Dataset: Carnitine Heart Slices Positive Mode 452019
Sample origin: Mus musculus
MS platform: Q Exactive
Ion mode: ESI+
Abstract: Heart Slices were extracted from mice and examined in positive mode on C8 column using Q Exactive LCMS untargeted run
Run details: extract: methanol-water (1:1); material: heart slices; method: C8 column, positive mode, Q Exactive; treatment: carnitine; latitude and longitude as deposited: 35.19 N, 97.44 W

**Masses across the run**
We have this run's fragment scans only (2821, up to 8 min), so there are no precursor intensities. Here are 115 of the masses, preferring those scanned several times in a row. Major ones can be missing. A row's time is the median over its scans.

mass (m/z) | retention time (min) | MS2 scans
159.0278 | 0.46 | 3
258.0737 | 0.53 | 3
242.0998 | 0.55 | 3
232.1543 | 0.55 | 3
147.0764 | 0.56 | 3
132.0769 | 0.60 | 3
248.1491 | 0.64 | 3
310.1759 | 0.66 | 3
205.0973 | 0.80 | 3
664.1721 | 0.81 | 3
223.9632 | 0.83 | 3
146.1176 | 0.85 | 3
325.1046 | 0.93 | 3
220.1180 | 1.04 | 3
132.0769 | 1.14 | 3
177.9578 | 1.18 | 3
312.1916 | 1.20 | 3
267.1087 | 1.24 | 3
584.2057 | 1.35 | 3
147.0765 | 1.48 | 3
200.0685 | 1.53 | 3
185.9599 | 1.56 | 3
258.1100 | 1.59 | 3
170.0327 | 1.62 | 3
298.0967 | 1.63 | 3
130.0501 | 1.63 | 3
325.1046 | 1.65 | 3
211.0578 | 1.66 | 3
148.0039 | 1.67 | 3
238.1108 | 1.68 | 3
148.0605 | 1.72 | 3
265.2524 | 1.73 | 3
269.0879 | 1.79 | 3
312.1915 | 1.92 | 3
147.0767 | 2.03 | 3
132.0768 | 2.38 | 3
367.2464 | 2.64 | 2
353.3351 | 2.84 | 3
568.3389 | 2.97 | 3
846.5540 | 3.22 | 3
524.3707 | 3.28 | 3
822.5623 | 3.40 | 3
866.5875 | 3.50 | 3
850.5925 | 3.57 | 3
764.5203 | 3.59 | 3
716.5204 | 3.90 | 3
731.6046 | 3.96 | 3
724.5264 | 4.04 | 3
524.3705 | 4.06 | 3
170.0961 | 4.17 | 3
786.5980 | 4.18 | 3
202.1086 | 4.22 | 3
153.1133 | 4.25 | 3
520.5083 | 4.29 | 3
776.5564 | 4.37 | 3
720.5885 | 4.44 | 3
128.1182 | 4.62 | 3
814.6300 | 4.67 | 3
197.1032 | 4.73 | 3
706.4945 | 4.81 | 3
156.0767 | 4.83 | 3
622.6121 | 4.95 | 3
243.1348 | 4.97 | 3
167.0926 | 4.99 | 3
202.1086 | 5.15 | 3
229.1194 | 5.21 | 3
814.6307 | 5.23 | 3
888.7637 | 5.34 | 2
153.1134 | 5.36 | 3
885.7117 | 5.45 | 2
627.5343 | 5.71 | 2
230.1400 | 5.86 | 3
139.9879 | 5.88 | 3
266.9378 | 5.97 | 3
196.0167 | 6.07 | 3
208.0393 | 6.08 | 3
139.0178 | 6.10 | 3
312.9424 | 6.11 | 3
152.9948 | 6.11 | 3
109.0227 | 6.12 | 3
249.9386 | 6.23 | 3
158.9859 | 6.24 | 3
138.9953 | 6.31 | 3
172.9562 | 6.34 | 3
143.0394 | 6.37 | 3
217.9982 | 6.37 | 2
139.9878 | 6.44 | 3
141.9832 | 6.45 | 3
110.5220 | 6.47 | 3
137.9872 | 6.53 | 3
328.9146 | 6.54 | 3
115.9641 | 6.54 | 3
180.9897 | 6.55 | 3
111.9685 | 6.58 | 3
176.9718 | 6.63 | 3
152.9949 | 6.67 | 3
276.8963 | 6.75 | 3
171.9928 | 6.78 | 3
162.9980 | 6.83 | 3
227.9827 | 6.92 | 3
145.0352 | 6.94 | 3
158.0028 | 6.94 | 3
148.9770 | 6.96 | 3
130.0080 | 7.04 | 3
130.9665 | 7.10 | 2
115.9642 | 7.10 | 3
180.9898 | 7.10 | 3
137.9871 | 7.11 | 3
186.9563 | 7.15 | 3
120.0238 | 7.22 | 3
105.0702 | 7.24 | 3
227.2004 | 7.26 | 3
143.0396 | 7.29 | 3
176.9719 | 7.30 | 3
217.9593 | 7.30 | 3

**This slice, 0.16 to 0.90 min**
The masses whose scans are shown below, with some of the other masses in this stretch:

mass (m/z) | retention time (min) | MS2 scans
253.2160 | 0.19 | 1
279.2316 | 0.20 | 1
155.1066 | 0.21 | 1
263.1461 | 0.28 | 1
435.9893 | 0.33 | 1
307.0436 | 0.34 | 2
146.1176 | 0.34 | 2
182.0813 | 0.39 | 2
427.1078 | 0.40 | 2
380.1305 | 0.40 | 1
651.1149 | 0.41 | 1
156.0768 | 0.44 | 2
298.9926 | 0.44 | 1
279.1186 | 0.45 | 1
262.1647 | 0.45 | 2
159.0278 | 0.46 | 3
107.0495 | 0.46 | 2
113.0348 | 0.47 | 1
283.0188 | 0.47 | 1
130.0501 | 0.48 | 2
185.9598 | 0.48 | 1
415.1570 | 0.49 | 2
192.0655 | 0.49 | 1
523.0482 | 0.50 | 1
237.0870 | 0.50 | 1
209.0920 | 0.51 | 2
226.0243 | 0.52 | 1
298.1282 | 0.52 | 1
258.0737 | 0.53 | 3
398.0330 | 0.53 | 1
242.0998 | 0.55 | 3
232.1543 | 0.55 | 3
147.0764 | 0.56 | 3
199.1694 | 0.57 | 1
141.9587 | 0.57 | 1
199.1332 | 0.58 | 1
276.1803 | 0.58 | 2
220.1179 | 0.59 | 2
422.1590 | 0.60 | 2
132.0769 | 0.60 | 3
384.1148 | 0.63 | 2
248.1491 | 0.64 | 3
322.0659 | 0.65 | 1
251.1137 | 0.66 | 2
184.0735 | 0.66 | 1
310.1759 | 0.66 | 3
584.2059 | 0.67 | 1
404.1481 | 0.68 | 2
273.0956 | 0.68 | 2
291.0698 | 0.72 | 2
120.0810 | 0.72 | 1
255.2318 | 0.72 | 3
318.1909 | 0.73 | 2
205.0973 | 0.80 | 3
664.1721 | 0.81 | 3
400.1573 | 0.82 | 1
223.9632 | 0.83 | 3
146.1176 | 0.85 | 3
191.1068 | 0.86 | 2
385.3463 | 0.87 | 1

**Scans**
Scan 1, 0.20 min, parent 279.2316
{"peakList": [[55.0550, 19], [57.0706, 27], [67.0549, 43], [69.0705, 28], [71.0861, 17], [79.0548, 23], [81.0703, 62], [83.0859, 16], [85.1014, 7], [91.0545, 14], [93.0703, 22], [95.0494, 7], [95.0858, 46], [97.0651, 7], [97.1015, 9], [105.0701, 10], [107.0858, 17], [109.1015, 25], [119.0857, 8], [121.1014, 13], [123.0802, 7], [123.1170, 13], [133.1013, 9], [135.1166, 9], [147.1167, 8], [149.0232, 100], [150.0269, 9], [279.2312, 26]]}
Ion formula C18H31O2+; adduct and structure open. (p = 1.00). Class: Fatty Acyls.
Assigned peaks: 55.0550 = C4H7+; 57.0706 = C4H9+; 67.0549 = C5H7+; 69.0705 = C5H9+; 71.0861 = C5H11+; 79.0548 = C6H7+; 81.0703 = C6H9+; 83.0859 = C6H11+; 85.1014 = C6H13+; 91.0545 = C7H7+; 93.0703 = C7H9+; 95.0494 = C6H7O+; 95.0858 = C7H11+; 97.0651 = C6H9O+; 97.1015 = C7H13+; 105.0701 = C8H9+; 107.0858 = C8H11+; 109.1015 = C8H13+; 119.0857 = C9H11+; 121.1014 = C9H13+; 123.0802 = C8H11O+; 123.1170 = C9H15+; 133.1013 = C10H13+; 135.1166 = C10H15+; 147.1167 = C11H15+; 279.2312 = C18H31O2+ precursor

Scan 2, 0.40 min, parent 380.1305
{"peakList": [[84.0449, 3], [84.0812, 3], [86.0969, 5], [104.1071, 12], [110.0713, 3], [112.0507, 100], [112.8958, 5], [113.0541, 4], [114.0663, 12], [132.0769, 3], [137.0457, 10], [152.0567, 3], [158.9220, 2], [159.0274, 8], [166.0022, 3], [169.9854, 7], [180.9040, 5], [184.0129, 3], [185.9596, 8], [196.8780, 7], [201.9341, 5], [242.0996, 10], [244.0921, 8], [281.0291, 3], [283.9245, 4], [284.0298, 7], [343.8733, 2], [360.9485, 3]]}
By mass alone: 114.0663 C4H8N3O+, 112.0507 C4H6N3O+, 104.1071 C5H14NO+, 86.0969 C5H12N+. Formula candidates: C14H26N3O5S2+, score 0.10. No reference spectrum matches.

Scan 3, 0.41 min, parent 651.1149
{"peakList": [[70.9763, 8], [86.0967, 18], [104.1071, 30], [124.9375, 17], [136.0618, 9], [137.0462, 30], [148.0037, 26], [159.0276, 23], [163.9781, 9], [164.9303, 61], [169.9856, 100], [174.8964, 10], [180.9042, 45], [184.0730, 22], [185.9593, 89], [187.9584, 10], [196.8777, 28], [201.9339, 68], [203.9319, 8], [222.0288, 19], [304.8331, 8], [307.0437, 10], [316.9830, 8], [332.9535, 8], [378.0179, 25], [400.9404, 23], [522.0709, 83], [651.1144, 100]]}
By mass alone: 104.1071 C5H14NO+, 86.0967 C5H12N+. Possible markers: 104.1071 (choline). Formula: undetermined. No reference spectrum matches.

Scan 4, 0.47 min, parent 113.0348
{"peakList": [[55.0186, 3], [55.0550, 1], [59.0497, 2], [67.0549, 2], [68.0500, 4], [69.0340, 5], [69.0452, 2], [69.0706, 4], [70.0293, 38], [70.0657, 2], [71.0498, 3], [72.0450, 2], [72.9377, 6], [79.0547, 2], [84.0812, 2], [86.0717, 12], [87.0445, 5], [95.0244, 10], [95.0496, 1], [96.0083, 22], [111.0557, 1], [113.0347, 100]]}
Likely Uracil, O=c1cc[nH]c(=O)[nH]1 (C4H4N2O2, [M+H]+). (p = 0.78).
Assigned peaks: 55.0186 = C3H3O+ (loss of CH2N2O); 69.0452 = C3H5N2+ (loss of CO2); 70.0293 = C3H4NO+ (loss of HNCO); 95.0244 = C4H3N2O+ (loss of H2O); 96.0083 = C4H2NO2+ (loss of NH3); 113.0347 = C4H5N2O2+ precursor
Structure candidates for C4H4N2O2 [M+H]+, most likely first: 0.78 Uracil, O=c1cc[nH]c(=O)[nH]1; 0.22 not listed

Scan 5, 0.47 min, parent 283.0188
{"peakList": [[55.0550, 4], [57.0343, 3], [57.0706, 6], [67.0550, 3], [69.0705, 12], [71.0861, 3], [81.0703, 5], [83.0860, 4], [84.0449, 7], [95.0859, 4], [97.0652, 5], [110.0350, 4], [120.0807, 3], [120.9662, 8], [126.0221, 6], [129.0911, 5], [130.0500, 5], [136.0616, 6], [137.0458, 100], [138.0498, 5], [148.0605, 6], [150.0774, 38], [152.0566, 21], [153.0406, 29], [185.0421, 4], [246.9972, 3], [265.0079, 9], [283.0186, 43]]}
Ion C6H13NaO9P+, likely [M+Na]+ of C6H13O9P; structure open. (p = 0.84).
Assigned peaks: 57.0706 = C4H9+; 69.0705 = C5H9+; 97.0652 = C6H9O+; 137.0458 = C4H9O5+; 153.0406 = C4H9O6+; 265.0079 = C6H11NaO8P+ (loss of H2O); 283.0186 = C6H13NaO9P+ precursor
Structure candidates for C6H13O9P [M+Na]+, most likely first: 0.18 Glucose 6-phosphate, O=P(O)(O)OCC1OC(O)C(O)C(O)C1O; 0.05 O=CC(O)C(O)C(OP(=O)(O)O)C(O)CO; 0.04 O=P(O)(O)OC1C(CO)OC(O)C(O)C1O; 0.73 not listed

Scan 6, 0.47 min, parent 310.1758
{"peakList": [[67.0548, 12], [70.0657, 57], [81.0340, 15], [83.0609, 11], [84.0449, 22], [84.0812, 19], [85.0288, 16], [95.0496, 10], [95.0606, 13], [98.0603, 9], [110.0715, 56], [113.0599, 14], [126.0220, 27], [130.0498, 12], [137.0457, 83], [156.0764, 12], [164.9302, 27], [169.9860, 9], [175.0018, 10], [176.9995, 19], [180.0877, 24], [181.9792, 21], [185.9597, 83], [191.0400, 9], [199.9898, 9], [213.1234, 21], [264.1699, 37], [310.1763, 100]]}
Tentative composition C15H24N3O4+. (p = 0.78).
Assigned peaks: 67.0548 = C5H7+; 70.0657 = C4H8N+; 81.0340 = C5H5O+; 83.0609 = C4H7N2+; 84.0449 = C4H6NO+; 84.0812 = C5H10N+; 85.0288 = C4H5O2+; 95.0496 = C6H7O+; 95.0606 = C5H7N2+; 98.0603 = C5H8NO+; 110.0715 = C5H8N3+; 113.0599 = C6H9O2+; 130.0498 = C5H8NO3+; 156.0764 = C6H10N3O2+; 213.1234 = C10H17N2O3+ (loss of C5H7NO); 310.1763 = C15H24N3O4+ precursor

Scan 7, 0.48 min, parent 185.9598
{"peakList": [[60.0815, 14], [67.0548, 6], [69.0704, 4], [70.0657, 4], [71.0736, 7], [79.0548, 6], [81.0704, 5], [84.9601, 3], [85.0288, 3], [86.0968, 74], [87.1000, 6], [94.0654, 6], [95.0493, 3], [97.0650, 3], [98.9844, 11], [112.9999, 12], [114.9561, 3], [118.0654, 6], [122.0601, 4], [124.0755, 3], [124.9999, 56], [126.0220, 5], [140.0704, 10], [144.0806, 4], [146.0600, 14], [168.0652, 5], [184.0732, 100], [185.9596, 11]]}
Likely inorganic or metal-containing ion. A better scan would help confirm this. (p = 0.78)

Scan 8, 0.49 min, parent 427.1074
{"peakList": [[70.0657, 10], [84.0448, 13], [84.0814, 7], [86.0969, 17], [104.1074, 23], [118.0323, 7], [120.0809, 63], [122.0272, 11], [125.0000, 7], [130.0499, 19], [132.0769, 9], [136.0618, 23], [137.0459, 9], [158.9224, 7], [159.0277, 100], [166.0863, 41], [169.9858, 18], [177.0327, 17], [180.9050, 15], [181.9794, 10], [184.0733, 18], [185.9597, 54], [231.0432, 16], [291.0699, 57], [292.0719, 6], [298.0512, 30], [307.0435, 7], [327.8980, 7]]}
By mass alone: 130.0499 C5H8NO3+, 120.0809 C8H10N+, 104.1074 C5H14NO+, 86.0969 C5H12N+, 84.0814 C5H10N+, 84.0448 C4H6NO+, 70.0657 C4H8N+. Possible markers: 120.0809 (phenylalanine immonium), 104.1074 (choline). Formula: undetermined. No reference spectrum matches.

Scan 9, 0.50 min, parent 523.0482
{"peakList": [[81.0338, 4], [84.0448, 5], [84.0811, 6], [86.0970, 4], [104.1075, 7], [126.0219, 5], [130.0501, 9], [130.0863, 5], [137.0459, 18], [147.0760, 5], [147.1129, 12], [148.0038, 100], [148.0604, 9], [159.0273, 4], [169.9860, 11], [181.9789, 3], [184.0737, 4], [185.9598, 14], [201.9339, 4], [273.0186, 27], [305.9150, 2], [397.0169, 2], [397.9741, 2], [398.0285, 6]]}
By mass alone: 147.1129 C6H15N2O2+, 147.0760 C5H11N2O3+, 130.0501 C5H8NO3+, 104.1075 C5H14NO+, 84.0811 C5H10N+. Formula: undetermined. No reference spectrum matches.

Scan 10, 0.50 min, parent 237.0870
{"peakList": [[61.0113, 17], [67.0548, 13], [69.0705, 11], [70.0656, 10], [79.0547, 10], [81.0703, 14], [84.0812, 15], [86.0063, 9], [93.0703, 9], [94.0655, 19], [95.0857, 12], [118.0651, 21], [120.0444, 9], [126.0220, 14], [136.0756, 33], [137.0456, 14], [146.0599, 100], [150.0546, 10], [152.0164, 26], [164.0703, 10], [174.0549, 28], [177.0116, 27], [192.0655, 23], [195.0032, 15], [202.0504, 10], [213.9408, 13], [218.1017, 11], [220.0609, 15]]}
[M+H]+ of C11H12N2O4; best candidate, uncertain: Formylkynurenine, NC(CC(=O)c1ccccc1NC=O)C(=O)O. (p = 0.68). Class: Organooxygen compounds.
Assigned peaks: 67.0548 = C5H7+; 69.0705 = C5H9+; 70.0656 = C4H8N+; 79.0547 = C6H7+; 81.0703 = C6H9+; 84.0812 = C5H10N+; 93.0703 = C7H9+; 94.0655 = C6H8N+; 95.0857 = C7H11+; 118.0651 = C8H8N+; 120.0444 = C7H6NO+; 136.0756 = C8H10NO+; 146.0599 = C9H8NO+ (loss of C2H5NO3); 150.0546 = C8H8NO2+ (loss of C3H5NO2); 164.0703 = C9H10NO2+ (loss of C2H3NO2); 174.0549 = C10H8NO2+ (loss of CH5NO2); 192.0655 = C10H10NO3+ (loss of CH3NO); 202.0504 = C11H8NO3+ (loss of H2O + NH3); 220.0609 = C11H10NO4+ (loss of NH3)
Structure candidates for C11H12N2O4 [M+H]+, most likely first: 0.68 Formylkynurenine, NC(CC(=O)c1ccccc1NC=O)C(=O)O; 0.16 4-(2-aminophenyl)-2-formamido-4-oxobutanoic acid, Nc1ccccc1C(=O)CC(NC=O)C(=O)O; 0.16 not listed

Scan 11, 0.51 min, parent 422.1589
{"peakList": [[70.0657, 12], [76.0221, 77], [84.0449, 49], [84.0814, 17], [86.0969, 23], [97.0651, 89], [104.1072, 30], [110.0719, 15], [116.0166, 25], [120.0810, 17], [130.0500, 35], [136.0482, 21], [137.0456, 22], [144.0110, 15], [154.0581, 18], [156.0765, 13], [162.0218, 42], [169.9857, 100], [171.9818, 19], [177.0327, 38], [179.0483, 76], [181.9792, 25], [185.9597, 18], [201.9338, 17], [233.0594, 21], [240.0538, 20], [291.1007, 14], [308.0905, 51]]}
Ion C16H28N3O8S+, likely [M+H]+ of C16H27N3O8S; structure open. (p = 0.81). Class: Carboxylic acids and derivatives.
Assigned peaks: 70.0657 = C4H8N+; 76.0221 = C2H6NS+; 84.0449 = C4H6NO+; 84.0814 = C5H10N+; 86.0969 = C5H12N+; 97.0651 = C6H9O+; 104.1072 = C5H14NO+; 110.0719 = C5H8N3+; 116.0166 = C4H6NOS+; 120.0810 = C8H10N+; 130.0500 = C5H8NO3+; 137.0456 = C4H9O5+; 144.0110 = C5H6NO2S+; 156.0765 = C6H10N3O2+; 162.0218 = C5H8NO3S+; 171.9818 = C4H2N3O3S+; 233.0594 = C8H13N2O4S+; 240.0538 = C7H14NO6S+; 291.1007 = C11H19N2O5S+; 308.0905 = C10H18N3O6S+
Structure candidates for C16H27N3O8S [M+H]+, most likely first: 0.13 CCC(O)C(CC=O)SCC(NC(=O)CCC(N)C(=O)O)C(=O)NCC(=O)O (in silico); 0.87 not listed

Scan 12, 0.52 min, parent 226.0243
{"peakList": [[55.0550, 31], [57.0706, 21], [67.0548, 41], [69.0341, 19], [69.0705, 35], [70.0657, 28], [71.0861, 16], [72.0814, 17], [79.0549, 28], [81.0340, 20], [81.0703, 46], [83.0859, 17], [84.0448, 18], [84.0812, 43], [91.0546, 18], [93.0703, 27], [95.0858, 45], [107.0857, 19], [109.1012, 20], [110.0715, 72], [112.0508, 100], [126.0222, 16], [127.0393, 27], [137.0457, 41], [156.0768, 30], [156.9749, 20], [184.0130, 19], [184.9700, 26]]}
By mass alone: 112.0508 C4H6N3O+. Formula: undetermined. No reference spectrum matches.

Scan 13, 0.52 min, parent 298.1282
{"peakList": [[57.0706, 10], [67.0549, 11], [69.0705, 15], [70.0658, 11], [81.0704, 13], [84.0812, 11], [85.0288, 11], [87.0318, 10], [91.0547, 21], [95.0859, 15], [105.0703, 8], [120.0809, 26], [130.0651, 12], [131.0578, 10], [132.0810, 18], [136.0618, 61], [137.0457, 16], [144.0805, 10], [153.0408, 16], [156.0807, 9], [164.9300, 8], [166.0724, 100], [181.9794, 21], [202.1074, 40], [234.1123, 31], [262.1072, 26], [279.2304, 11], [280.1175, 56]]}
Ion C14H20NO6+, likely [M+H]+ of C14H19NO6; structure open. A better scan would help confirm this. (p = 0.90).
Assigned peaks: 57.0706 = C4H9+; 67.0549 = C5H7+; 69.0705 = C5H9+; 70.0658 = C4H8N+; 81.0704 = C6H9+; 84.0812 = C5H10N+; 85.0288 = C4H5O2+; 91.0547 = C7H7+; 95.0859 = C7H11+; 105.0703 = C8H9+; 120.0809 = C8H10N+; 130.0651 = C9H8N+; 132.0810 = C9H10N+; 137.0457 = C4H9O5+; 144.0805 = C10H10N+; 156.0807 = C11H10N+; 166.0724 = C5H12NO5+; 202.1074 = C9H16NO4+ (loss of C5H4O2); 234.1123 = C13H16NO3+ (loss of CH2O2 + H2O); 262.1072 = C14H16NO4+ (loss of 2 H2O); 280.1175 = C14H18NO5+ (loss of H2O)
Structure candidates for C14H19NO6 [M+H]+, most likely first: 0.16 O=C(O)C(Cc1ccccc1)NCC(=O)C(O)C(O)CO; 0.12 O=C(O)C(Cc1ccccc1)NCC1(O)OCC(O)C1O; 0.72 not listed

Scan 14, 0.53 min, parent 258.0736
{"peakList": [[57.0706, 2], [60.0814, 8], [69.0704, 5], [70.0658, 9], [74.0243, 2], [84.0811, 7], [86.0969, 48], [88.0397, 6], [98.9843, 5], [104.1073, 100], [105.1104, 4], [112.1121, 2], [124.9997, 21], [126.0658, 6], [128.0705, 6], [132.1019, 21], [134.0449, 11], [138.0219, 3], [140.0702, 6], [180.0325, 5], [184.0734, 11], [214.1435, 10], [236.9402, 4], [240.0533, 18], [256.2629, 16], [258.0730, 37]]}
Tentative composition C9H17KNO5+. This ion alone may not settle the call. (p = 0.75).
Assigned peaks: 60.0814 = C3H10N+; 69.0704 = C5H9+; 70.0658 = C4H8N+; 84.0811 = C5H10N+; 86.0969 = C5H12N+; 88.0397 = C3H6NO2+; 98.9843 = C2H4KO2+; 104.1073 = C5H14NO+; 124.9997 = C4H6KO2+; 128.0705 = C6H10NO2+; 132.1019 = C6H14NO2+; 134.0449 = C4H8NO4+; 140.0702 = C7H10NO2+; 258.0730 = C9H17KNO5+ precursor

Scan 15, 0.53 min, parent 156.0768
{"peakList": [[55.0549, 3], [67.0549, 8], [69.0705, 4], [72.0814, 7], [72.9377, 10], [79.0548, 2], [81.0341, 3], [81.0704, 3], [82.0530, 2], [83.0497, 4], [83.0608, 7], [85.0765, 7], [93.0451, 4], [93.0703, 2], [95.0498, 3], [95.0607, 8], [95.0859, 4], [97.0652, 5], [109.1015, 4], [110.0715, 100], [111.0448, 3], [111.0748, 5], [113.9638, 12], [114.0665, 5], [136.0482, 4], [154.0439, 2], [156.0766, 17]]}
Likely histidine, NC(Cc1c[nH]cn1)C(=O)O (C6H9N3O2, [M+H]+). (p = 0.86). Class: Carboxylic acids and derivatives.
Assigned peaks: 67.0549 = C5H7+ (loss of CH3N3O2); 69.0705 = C5H9+ (loss of CHN3O2); 72.0814 = C4H10N+ (loss of C2N2O2); 83.0497 = C5H7O+ (loss of CH3N3O); 83.0608 = C4H7N2+ from *Cc1c[nH]cn1; 85.0765 = C4H9N2+ (loss of C2HNO2); 93.0451 = C5H5N2+ (loss of CH5NO2); 95.0607 = C5H7N2+ (loss of CH3NO2); 110.0715 = C5H8N3+ histidine immonium; 114.0665 = C4H8N3O+ (loss of C2H2O); 156.0766 = C6H10N3O2+ precursor
Structure candidates for C6H9N3O2 [M+H]+, most likely first: 0.86 histidine, NC(Cc1c[nH]cn1)C(=O)O; 0.14 not listed

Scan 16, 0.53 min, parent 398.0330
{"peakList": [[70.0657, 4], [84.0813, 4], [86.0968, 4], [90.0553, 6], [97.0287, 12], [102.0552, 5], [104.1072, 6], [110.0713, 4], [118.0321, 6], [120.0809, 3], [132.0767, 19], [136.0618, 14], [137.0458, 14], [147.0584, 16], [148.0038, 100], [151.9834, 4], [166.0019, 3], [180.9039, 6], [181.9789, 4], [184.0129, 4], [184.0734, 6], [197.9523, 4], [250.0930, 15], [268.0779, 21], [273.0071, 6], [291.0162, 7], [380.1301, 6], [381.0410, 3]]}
By mass alone: 104.1072 C5H14NO+, 102.0552 C4H8NO2+, 97.0287 C5H5O2+, 90.0553 C3H8NO2+. Formula: undetermined. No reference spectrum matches.

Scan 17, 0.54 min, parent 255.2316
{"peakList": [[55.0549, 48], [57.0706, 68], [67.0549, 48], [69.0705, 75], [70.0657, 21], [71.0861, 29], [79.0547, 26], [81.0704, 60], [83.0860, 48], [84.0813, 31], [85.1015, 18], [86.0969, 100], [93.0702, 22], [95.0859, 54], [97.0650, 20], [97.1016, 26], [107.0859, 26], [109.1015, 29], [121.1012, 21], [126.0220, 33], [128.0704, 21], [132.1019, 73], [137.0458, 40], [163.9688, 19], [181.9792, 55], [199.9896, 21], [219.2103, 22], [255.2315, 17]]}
Neutral losses: 2 H2O to 219.2103. By mass alone: 109.1015 C8H13+, 97.1016 C7H13+, 95.0859 C7H11+, 85.1015 C6H13+, 83.0860 C6H11+, 81.0704 C6H9+, 71.0861 C5H11+, 69.0705 C5H9+, 67.0549 C5H7+, 57.0706 C4H9+, 55.0549 C4H7+. Formula: undetermined. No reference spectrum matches.

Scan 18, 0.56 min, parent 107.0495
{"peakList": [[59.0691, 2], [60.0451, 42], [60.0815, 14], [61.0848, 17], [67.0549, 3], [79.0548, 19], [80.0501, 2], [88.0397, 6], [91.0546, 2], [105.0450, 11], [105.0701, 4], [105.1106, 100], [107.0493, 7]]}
Tentative composition C7H7O+. Possibly formed in the source. Much of the strong signal is not assigned to this ion.

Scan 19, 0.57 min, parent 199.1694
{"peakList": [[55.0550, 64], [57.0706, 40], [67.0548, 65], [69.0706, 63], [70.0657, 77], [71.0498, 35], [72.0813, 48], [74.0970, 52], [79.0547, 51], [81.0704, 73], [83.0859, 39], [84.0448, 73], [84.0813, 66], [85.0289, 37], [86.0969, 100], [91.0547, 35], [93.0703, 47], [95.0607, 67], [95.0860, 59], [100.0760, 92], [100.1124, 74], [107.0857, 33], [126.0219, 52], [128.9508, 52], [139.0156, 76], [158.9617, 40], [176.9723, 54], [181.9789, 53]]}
By mass alone: 95.0860 C7H11+, 85.0289 C4H5O2+, 83.0859 C6H11+, 81.0704 C6H9+, 71.0498 C4H7O+, 69.0706 C5H9+, 67.0548 C5H7+, 57.0706 C4H9+, 55.0550 C4H7+. Formula: undetermined. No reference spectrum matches.

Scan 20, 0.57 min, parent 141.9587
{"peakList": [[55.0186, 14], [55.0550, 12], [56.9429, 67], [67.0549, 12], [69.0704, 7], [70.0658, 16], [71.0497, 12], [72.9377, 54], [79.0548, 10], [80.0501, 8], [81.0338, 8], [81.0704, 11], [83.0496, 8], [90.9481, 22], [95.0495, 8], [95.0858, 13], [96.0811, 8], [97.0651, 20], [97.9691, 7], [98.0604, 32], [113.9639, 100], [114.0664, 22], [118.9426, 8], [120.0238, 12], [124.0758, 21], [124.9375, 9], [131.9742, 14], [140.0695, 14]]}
Probably not a sample metabolite as such: iron adduct ion, FeC3H4NO2+. (p = 0.97)

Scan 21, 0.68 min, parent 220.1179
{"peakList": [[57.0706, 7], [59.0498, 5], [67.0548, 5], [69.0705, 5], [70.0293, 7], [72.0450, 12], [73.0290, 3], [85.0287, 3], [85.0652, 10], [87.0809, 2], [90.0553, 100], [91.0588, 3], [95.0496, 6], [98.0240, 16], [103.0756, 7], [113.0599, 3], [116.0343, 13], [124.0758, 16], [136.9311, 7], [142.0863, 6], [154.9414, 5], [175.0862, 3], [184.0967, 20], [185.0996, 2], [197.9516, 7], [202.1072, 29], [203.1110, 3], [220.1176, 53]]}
C9H17NO5, seen as [M+H]+. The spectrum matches pantothenic acid, CC(C)(CO)C(O)C(=O)NCCC(=O)O (MSI level 2). Regioisomers cannot be ruled out by MS2. Compound class: Organic oxygen compounds > Organooxygen compounds.
Assigned peaks: 57.0706 = C4H9+; 59.0498 = C3H7O+; 67.0548 = C5H7+; 69.0705 = C5H9+; 70.0293 = C3H4NO+; 72.0450 = C3H6NO+; 73.0290 = C3H5O2+; 85.0652 = C5H9O+; 87.0809 = C5H11O+; 90.0553 = C3H8NO2+; 95.0496 = C6H7O+; 98.0240 = C4H4NO2+; 103.0756 = C5H11O2+ from *C(O)C(C)(C)CO; 113.0599 = C6H9O2+; 116.0343 = C4H6NO3+ from *C(=O)NCCC(=O)O; 124.0758 = C7H10NO+; 142.0863 = C7H12NO2+ (loss of C2H6O3); 184.0967 = C9H14NO3+ (loss of 2 H2O); 202.1072 = C9H16NO4+ (loss of H2O); 220.1176 = C9H18NO5+ precursor

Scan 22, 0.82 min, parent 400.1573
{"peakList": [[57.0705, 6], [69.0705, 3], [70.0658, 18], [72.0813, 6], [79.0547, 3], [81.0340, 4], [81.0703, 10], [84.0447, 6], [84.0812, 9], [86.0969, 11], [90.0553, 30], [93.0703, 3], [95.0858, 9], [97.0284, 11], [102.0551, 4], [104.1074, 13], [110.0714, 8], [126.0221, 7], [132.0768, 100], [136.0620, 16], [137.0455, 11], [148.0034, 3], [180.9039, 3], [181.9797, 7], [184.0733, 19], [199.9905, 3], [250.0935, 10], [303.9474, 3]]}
By mass alone: 110.0714 C5H8N3+, 104.1074 C5H14NO+, 95.0858 C7H11+, 90.0553 C3H8NO2+, 86.0969 C5H12N+, 84.0812 C5H10N+, 84.0447 C4H6NO+, 81.0703 C6H9+, 72.0813 C4H10N+, 70.0658 C4H8N+, 57.0705 C4H9+. Possible markers: 70.0658 (proline immonium). Formula: undetermined. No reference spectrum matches.

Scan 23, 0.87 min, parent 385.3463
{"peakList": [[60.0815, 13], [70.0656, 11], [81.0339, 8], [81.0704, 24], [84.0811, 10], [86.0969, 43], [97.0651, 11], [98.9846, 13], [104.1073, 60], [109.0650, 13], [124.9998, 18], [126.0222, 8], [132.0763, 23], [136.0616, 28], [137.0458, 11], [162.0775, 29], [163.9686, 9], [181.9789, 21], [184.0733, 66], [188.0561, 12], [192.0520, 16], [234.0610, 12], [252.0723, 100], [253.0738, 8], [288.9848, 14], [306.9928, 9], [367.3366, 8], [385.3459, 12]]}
By mass alone: 104.1073 C5H14NO+, 97.0651 C6H9O+, 86.0969 C5H12N+, 84.0811 C5H10N+, 81.0704 C6H9+, 81.0339 C5H5O+, 70.0656 C4H8N+, 60.0815 C3H10N+. Possible markers: 104.1073 (choline). Formula: undetermined. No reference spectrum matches.

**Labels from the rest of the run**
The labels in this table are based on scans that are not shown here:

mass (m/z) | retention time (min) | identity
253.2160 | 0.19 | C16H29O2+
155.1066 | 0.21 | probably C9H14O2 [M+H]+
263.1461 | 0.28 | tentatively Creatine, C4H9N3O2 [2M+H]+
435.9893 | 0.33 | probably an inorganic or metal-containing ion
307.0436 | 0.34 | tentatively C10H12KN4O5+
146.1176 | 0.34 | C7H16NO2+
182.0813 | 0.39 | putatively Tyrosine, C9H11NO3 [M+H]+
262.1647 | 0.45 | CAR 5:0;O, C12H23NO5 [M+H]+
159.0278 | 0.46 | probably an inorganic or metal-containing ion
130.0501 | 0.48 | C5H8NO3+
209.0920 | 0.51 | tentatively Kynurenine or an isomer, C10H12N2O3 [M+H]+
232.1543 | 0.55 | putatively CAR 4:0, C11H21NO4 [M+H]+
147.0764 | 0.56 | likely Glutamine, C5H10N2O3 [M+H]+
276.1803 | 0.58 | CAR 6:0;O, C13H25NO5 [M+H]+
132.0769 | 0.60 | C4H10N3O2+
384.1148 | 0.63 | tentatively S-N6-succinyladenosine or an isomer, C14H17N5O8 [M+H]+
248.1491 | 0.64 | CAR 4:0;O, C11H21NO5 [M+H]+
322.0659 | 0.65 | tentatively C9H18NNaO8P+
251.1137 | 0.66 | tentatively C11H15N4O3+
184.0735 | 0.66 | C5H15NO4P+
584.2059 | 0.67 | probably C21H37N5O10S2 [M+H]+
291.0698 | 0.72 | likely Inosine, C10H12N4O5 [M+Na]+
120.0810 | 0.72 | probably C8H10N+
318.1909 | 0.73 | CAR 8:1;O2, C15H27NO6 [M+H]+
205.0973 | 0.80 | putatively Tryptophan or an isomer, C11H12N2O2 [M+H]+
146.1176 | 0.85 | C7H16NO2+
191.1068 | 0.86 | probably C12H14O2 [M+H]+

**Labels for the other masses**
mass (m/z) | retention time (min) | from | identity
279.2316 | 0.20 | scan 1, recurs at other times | C18H31O2+ (perhaps background, or a peak's tail)
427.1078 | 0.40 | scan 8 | unlabelled
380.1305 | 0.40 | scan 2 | unlabelled
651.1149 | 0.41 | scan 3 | unlabelled
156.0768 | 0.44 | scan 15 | likely histidine, C6H9N3O2 [M+H]+
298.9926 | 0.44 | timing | probably [M+K]+ of the molecule that gives 283.0188 (C6H13O9P)
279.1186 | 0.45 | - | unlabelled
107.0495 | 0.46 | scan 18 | tentatively C7H7O+ (the spectrum may be mixed)
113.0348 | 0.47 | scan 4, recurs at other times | likely Uracil, C4H4N2O2 [M+H]+ (perhaps background, or a peak's tail)
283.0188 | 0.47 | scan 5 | probably C6H13O9P [M+Na]+
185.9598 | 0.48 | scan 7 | probably an inorganic or metal-containing ion
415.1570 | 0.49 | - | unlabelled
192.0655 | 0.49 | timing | probably [M+H-NH3]+ of the molecule that gives 209.0920 (tentatively Kynurenine or an isomer)
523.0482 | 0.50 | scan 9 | unlabelled
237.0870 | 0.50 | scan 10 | tentatively Formylkynurenine, C11H12N2O4 [M+H]+
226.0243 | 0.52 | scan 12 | unlabelled
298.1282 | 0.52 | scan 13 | probably C14H19NO6 [M+H]+
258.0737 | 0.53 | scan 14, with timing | probably [M+K]+ of the molecule that gives 220.1179 (putatively pantothenic acid)
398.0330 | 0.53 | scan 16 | unlabelled
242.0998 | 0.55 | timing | probably [M+Na]+ of the molecule that gives 220.1179 (putatively pantothenic acid)
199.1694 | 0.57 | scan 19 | unlabelled
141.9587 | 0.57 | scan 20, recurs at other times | probably an iron adduct ion (perhaps background, or a peak's tail)
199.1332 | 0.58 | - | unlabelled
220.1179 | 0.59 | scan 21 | putatively pantothenic acid, C9H17NO5 [M+H]+
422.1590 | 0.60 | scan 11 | probably C16H27N3O8S [M+H]+
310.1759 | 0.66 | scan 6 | tentatively C15H24N3O4+
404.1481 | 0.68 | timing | probably [M+H-H2O]+ of the molecule that gives 422.1590 (C16H27N3O8S)
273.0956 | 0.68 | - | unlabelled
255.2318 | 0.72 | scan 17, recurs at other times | unlabelled (perhaps background, or a peak's tail)
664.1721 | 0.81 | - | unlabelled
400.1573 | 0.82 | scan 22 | unlabelled
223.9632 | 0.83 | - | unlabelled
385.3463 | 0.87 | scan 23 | unlabelled

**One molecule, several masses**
- At 0.47 min, 2 masses probably come from one molecule, C6H13O9P: 283.0188 [M+Na]+ and 298.9926 [M+K]+.
- At 0.51 min, 2 masses probably come from one molecule, tentatively Kynurenine or an isomer (C10H12N2O3): 209.0920 [M+H]+ and 192.0655 [M+H-NH3]+.
- At 0.59 min, 3 masses probably come from one molecule, putatively pantothenic acid (C9H17NO5): 220.1179 [M+H]+, 242.0998 [M+Na]+ and 258.0737 [M+K]+.
- At 0.60 min, 2 masses probably come from one molecule, C16H27N3O8S: 422.1590 [M+H]+ and 404.1481 [M+H-H2O]+.